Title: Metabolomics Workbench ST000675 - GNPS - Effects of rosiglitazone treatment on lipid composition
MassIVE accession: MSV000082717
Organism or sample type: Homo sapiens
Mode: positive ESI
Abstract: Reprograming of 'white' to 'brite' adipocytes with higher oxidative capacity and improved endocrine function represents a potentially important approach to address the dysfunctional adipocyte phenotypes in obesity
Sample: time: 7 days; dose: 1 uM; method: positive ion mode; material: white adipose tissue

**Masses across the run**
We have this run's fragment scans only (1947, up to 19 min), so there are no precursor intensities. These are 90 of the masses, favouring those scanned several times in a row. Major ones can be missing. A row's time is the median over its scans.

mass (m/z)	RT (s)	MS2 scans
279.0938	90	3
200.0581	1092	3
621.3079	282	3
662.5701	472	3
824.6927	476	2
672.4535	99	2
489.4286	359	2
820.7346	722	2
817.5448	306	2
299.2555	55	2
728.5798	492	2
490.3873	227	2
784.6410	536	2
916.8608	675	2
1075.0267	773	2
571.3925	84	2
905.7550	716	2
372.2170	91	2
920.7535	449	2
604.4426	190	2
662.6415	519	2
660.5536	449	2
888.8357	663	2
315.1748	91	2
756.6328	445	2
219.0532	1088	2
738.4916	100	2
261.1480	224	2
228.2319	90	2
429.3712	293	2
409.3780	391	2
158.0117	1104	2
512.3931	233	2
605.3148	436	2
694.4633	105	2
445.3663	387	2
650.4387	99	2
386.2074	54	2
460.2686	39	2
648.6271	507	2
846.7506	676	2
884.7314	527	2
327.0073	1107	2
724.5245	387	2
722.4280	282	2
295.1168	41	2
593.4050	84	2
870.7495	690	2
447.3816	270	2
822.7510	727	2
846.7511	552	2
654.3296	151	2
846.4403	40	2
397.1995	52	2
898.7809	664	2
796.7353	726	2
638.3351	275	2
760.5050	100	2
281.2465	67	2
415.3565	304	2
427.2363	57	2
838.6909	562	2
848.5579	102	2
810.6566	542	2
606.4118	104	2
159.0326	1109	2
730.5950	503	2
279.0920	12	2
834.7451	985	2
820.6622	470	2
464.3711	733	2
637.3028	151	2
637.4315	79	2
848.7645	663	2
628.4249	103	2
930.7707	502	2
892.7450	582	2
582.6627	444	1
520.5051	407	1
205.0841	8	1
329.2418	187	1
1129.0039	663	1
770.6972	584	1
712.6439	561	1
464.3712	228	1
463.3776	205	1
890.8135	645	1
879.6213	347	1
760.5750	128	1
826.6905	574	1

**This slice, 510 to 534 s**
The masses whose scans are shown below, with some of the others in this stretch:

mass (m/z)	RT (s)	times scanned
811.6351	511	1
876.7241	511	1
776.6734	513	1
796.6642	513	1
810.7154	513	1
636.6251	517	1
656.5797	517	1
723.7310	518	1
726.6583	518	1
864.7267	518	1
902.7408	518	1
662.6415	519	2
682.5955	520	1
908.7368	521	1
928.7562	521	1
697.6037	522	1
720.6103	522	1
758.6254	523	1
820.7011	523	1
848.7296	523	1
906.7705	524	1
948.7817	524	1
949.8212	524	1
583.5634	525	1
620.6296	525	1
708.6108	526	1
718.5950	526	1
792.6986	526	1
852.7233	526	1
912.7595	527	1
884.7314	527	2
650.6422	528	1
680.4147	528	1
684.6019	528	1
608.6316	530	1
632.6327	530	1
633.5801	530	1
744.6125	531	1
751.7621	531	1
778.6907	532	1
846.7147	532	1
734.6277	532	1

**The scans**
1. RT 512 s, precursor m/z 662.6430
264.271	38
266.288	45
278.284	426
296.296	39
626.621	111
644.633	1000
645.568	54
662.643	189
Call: A weak lead: Cer 43:2;O2, C43H83NO3, [M+H]+. (p = 0.58).
Peak assignments: 278.284 C19H36N+ | 626.621 C43H80NO+ | 644.633 C43H82NO2+ | 662.643 C43H84NO3+ (precursor)

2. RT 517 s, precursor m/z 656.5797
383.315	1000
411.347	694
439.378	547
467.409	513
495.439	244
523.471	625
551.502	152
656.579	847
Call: Level 3: TG 36:0 | C39H74O6 | [M+NH4]+.
Peak assignments: 383.315 C23H43O4+ | 411.347 C25H47O4+ | 439.378 C27H51O4+ | 467.409 C29H55O4+ | 495.439 C31H59O4+ | 523.471 C33H63O4+ | 551.502 C35H67O4+ | 656.579 C39H78NO6+ (precursor)

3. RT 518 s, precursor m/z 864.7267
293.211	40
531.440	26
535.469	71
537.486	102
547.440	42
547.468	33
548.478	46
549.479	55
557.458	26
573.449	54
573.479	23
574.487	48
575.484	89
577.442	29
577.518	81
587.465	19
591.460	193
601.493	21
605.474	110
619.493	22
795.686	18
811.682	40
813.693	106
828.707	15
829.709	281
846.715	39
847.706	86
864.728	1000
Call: The ion is C52H98NO8+. (p = 0.94). Likely class: Glycerolipids.
Peak assignments: 293.211 C18H29O3+ | 531.440 C34H59O4+ | 535.469 C34H63O4+ | 537.486 C34H65O4+ | 547.440 C34H59O5+ | 574.487 C36H64NO4+ | 577.518 C37H69O4+ | 591.460 C36H63O6+ | 605.474 C37H65O6+ | 619.493 C38H67O6+ | 811.682 C52H91O6+ | 828.707 C52H94NO6+ | 846.715 C52H96NO7+ | 847.706 C52H95O8+ | 864.728 C52H98NO8+ (precursor)

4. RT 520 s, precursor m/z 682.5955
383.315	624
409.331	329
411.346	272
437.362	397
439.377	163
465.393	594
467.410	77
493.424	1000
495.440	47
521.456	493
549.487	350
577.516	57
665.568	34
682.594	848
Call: [M+NH4]+ of TG 38:1, C41H76O6 (rule-based lipid annotation).
Peak assignments: 383.315 C23H43O4+ | 409.331 C25H45O4+ | 411.346 C25H47O4+ | 437.362 C27H49O4+ | 439.377 C27H51O4+ | 465.393 C29H53O4+ | 467.410 C29H55O4+ | 493.424 C31H57O4+ | 495.440 C31H59O4+ | 521.456 C33H61O4+ | 549.487 C35H65O4+ | 577.516 C37H69O4+ | 682.594 C41H80NO6+ (precursor)

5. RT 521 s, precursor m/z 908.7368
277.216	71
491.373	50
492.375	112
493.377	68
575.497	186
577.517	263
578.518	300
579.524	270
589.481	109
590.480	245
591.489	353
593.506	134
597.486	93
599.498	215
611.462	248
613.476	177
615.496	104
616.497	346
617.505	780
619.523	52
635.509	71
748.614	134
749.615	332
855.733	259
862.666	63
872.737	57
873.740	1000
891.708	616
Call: Ion formula probably C57H98NO7+. (p = 0.49).
Peak assignments: 277.216 C18H29O2+ | 491.373 C30H51O5+ | 577.517 C37H69O4+ | 578.518 C36H68NO4+ | 589.481 C37H65O5+ | 590.480 C36H64NO5+ | 597.486 C39H65O4+ | 615.496 C39H67O5+ | 616.497 C38H66NO5+ | 635.509 C42H67O4+ | 748.614 C45H82NO7+ | 749.615 C49H81O5+ | 891.708 C57H95O7+

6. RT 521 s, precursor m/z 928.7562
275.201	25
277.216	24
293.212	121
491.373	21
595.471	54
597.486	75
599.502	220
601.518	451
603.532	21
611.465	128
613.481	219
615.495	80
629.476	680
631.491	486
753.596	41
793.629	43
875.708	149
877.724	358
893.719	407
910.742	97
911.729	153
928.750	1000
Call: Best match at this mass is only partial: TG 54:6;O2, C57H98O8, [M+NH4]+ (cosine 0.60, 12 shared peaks). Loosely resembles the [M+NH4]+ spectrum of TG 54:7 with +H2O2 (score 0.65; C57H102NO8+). Formula: undetermined.

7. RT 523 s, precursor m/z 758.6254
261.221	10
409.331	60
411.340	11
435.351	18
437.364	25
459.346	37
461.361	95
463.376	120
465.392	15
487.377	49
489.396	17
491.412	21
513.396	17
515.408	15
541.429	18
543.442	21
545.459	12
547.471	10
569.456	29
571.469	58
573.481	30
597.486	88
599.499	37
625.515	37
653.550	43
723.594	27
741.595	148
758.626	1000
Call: The ion is C47H84NO6+. (p = 0.92).
Peak assignments: 261.221 C18H29O+ | 409.331 C25H45O4+ | 435.351 C27H47O4+ | 437.364 C27H49O4+ | 459.346 C29H47O4+ | 461.361 C29H49O4+ | 463.376 C29H51O4+ | 465.392 C29H53O4+ | 487.377 C31H51O4+ | 489.396 C31H53O4+ | 491.412 C31H55O4+ | 513.396 C33H53O4+ | 515.408 C33H55O4+ | 541.429 C35H57O4+ | 543.442 C35H59O4+ | 545.459 C35H61O4+ | 547.471 C35H63O4+ | 569.456 C37H61O4+ | 571.469 C37H63O4+ | 597.486 C39H65O4+ | 625.515 C41H69O4+ | 653.550 C43H73O4+ | 723.594 C47H79O5+ | 758.626 C47H84NO6+ (precursor)

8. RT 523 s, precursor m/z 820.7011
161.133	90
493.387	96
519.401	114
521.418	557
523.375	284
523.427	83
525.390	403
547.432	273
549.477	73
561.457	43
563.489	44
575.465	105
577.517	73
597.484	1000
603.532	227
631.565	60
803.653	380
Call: Ion formula probably C50H94NO7+. A better scan would help confirm this.

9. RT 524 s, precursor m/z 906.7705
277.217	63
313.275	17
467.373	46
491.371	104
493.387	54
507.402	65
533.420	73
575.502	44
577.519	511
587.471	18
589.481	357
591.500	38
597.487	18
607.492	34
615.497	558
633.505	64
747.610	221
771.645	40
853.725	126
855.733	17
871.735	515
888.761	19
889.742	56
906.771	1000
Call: The ion is C55H104NO8+. (p = 0.99).
Peak assignments: 277.217 C18H29O2+ | 467.373 C28H51O5+ | 507.402 C31H55O5+ | 533.420 C33H57O5+ | 575.502 C37H67O4+ | 577.519 C37H69O4+ | 589.481 C37H65O5+ | 591.500 C37H67O5+ | 607.492 C37H67O6+ | 633.505 C39H69O6+ | 747.610 C46H83O7+ | 853.725 C55H97O6+ | 871.735 C55H99O7+ | 906.771 C55H104NO8+ (precursor)

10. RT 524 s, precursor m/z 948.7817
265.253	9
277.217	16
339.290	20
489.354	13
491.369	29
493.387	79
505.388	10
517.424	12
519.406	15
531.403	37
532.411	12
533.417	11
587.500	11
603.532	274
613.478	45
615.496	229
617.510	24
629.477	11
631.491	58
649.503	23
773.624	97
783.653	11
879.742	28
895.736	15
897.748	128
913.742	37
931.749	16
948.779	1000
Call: Ion formula probably C57H106NO9+.
Peak assignments: 277.217 C18H29O2+ | 339.290 C21H39O3+ | 491.369 C37H47+ | 517.424 C33H57O4+ | 519.406 C32H55O5+ | 531.403 C33H55O5+ | 587.500 C38H67O4+ | 603.532 C39H71O4+ | 615.496 C39H67O5+ | 617.510 C39H69O5+ | 631.491 C39H67O6+ | 649.503 C39H69O7+ | 773.624 C48H85O7+ | 895.736 C57H99O7+ | 948.779 C57H106NO9+ (precursor)

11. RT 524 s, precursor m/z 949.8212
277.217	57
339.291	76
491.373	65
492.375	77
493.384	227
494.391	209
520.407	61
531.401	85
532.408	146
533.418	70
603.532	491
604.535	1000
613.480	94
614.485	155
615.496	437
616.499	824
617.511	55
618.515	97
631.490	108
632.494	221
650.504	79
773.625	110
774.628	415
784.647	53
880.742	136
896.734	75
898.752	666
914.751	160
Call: Ion formula probably C57H109N2O8+. This ion alone may not settle the call. (p = 0.69).
Peak assignments: 277.217 C18H29O2+ | 339.291 C21H39O3+ | 531.401 C28H55N2O7+ | 604.535 C38H70NO4+ | 613.480 C34H65N2O7+ | 615.496 C34H67N2O7+ | 618.515 C38H68NO5+ | 631.490 C34H67N2O8+ | 650.504 C38H68NO7+

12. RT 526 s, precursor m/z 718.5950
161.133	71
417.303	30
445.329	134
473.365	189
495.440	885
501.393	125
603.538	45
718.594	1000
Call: [M+NH4]+ of C44H76O6; a weak lead is (3-hexadecanoyloxy-2-octadecanoyloxypropyl) benzoate, CCCCCCCCCCCCCCCCCC(=O)OC(COC(=O)CCCCCCCCCCCCCCC)COC(=O)c1ccccc1 or something close to it. (p = 0.51).
Peak assignments: 161.133 C12H17+ | 445.329 C28H45O4+ | 473.365 C30H49O4+ | 495.440 C31H59O4+ | 501.393 C32H53O4+ | 603.538 C39H71O4+ | 718.594 C44H80NO6+ (precursor)

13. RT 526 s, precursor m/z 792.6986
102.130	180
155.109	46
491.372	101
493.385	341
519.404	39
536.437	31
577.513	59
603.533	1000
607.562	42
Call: Ion formula probably C49H94NO6+.
Peak assignments: 603.533 C39H71O4+

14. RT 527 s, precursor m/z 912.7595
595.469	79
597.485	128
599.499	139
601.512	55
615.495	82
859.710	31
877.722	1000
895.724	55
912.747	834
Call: Ion formula probably C57H102NO7+.
Peak assignments: 595.469 C39H63O4+ | 597.485 C39H65O4+ | 599.499 C39H67O4+ | 615.495 C39H67O5+ | 877.722 C57H97O6+

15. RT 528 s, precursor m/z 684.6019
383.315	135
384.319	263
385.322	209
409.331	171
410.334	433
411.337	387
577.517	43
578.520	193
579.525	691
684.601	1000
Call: Ion formula probably C41H80NO6+. The selected precursor is its M+2 isotope peak. (p = 0.51)

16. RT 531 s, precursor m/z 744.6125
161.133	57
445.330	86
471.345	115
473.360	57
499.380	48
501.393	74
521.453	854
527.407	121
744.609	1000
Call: Ion formula probably C46H82NO6+.
Peak assignments: 161.133 C12H17+ | 445.330 C28H45O4+ | 471.345 C30H47O4+ | 473.360 C30H49O4+ | 499.380 C32H51O4+ | 501.393 C32H53O4+ | 521.453 C33H61O4+ | 527.407 C34H55O4+ | 744.609 C46H82NO6+ (precursor)

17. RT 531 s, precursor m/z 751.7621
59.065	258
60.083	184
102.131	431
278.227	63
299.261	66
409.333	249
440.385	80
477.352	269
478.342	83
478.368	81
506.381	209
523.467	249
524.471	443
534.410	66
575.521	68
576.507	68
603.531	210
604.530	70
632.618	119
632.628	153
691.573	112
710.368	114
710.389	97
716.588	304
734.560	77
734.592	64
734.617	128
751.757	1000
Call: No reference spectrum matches. Formula: undetermined.

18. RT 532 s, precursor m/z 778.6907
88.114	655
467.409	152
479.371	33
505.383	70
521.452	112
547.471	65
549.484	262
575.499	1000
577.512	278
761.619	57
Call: The ion is C48H92NO6+. A better scan would help confirm this.

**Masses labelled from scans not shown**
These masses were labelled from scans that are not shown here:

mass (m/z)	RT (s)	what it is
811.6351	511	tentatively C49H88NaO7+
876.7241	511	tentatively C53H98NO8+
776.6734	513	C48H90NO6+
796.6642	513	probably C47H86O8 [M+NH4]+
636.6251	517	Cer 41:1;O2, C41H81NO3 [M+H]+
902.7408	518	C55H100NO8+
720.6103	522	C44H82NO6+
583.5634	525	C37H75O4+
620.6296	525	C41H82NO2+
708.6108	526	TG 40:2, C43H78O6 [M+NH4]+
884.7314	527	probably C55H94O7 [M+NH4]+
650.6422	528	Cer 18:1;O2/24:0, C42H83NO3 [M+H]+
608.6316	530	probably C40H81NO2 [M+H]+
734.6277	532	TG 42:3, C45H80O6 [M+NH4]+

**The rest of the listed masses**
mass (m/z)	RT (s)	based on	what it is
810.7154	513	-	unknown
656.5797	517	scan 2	TG 36:0, C39H74O6 [M+NH4]+
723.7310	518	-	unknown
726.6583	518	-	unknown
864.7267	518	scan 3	C52H98NO8+
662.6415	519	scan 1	tentatively Cer 43:2;O2, C43H83NO3 [M+H]+
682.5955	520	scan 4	TG 38:1, C41H76O6 [M+NH4]+
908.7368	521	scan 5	tentatively C57H98NO7+
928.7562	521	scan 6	unknown
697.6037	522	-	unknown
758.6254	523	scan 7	C47H84NO6+
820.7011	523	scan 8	tentatively C50H94NO7+
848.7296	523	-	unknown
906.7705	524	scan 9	C55H104NO8+
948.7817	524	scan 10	tentatively C57H106NO9+
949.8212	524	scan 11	tentatively C57H109N2O8+
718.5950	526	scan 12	tentatively (3-hexadecanoyloxy-2-octadecanoyloxypropyl) benzoate or an isomer, C44H76O6 [M+NH4]+
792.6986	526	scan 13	tentatively C49H94NO6+
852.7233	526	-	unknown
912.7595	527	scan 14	tentatively C57H102NO7+
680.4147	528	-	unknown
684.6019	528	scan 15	perhaps an isotope peak of C41H80NO6+
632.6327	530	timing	probably [M+H-H2O]+ of the molecule that gives 650.6422 (Cer 18:1;O2/24:0)
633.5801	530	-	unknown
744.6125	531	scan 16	tentatively C46H82NO6+
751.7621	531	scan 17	unknown
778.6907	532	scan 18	probably C48H92NO6+
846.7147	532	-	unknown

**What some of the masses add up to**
- At 528 s, 2 masses probably come from one molecule, Cer 18:1;O2/24:0 (C42H83NO3): 650.6422 [M+H]+ and 632.6327 [M+H-H2O]+.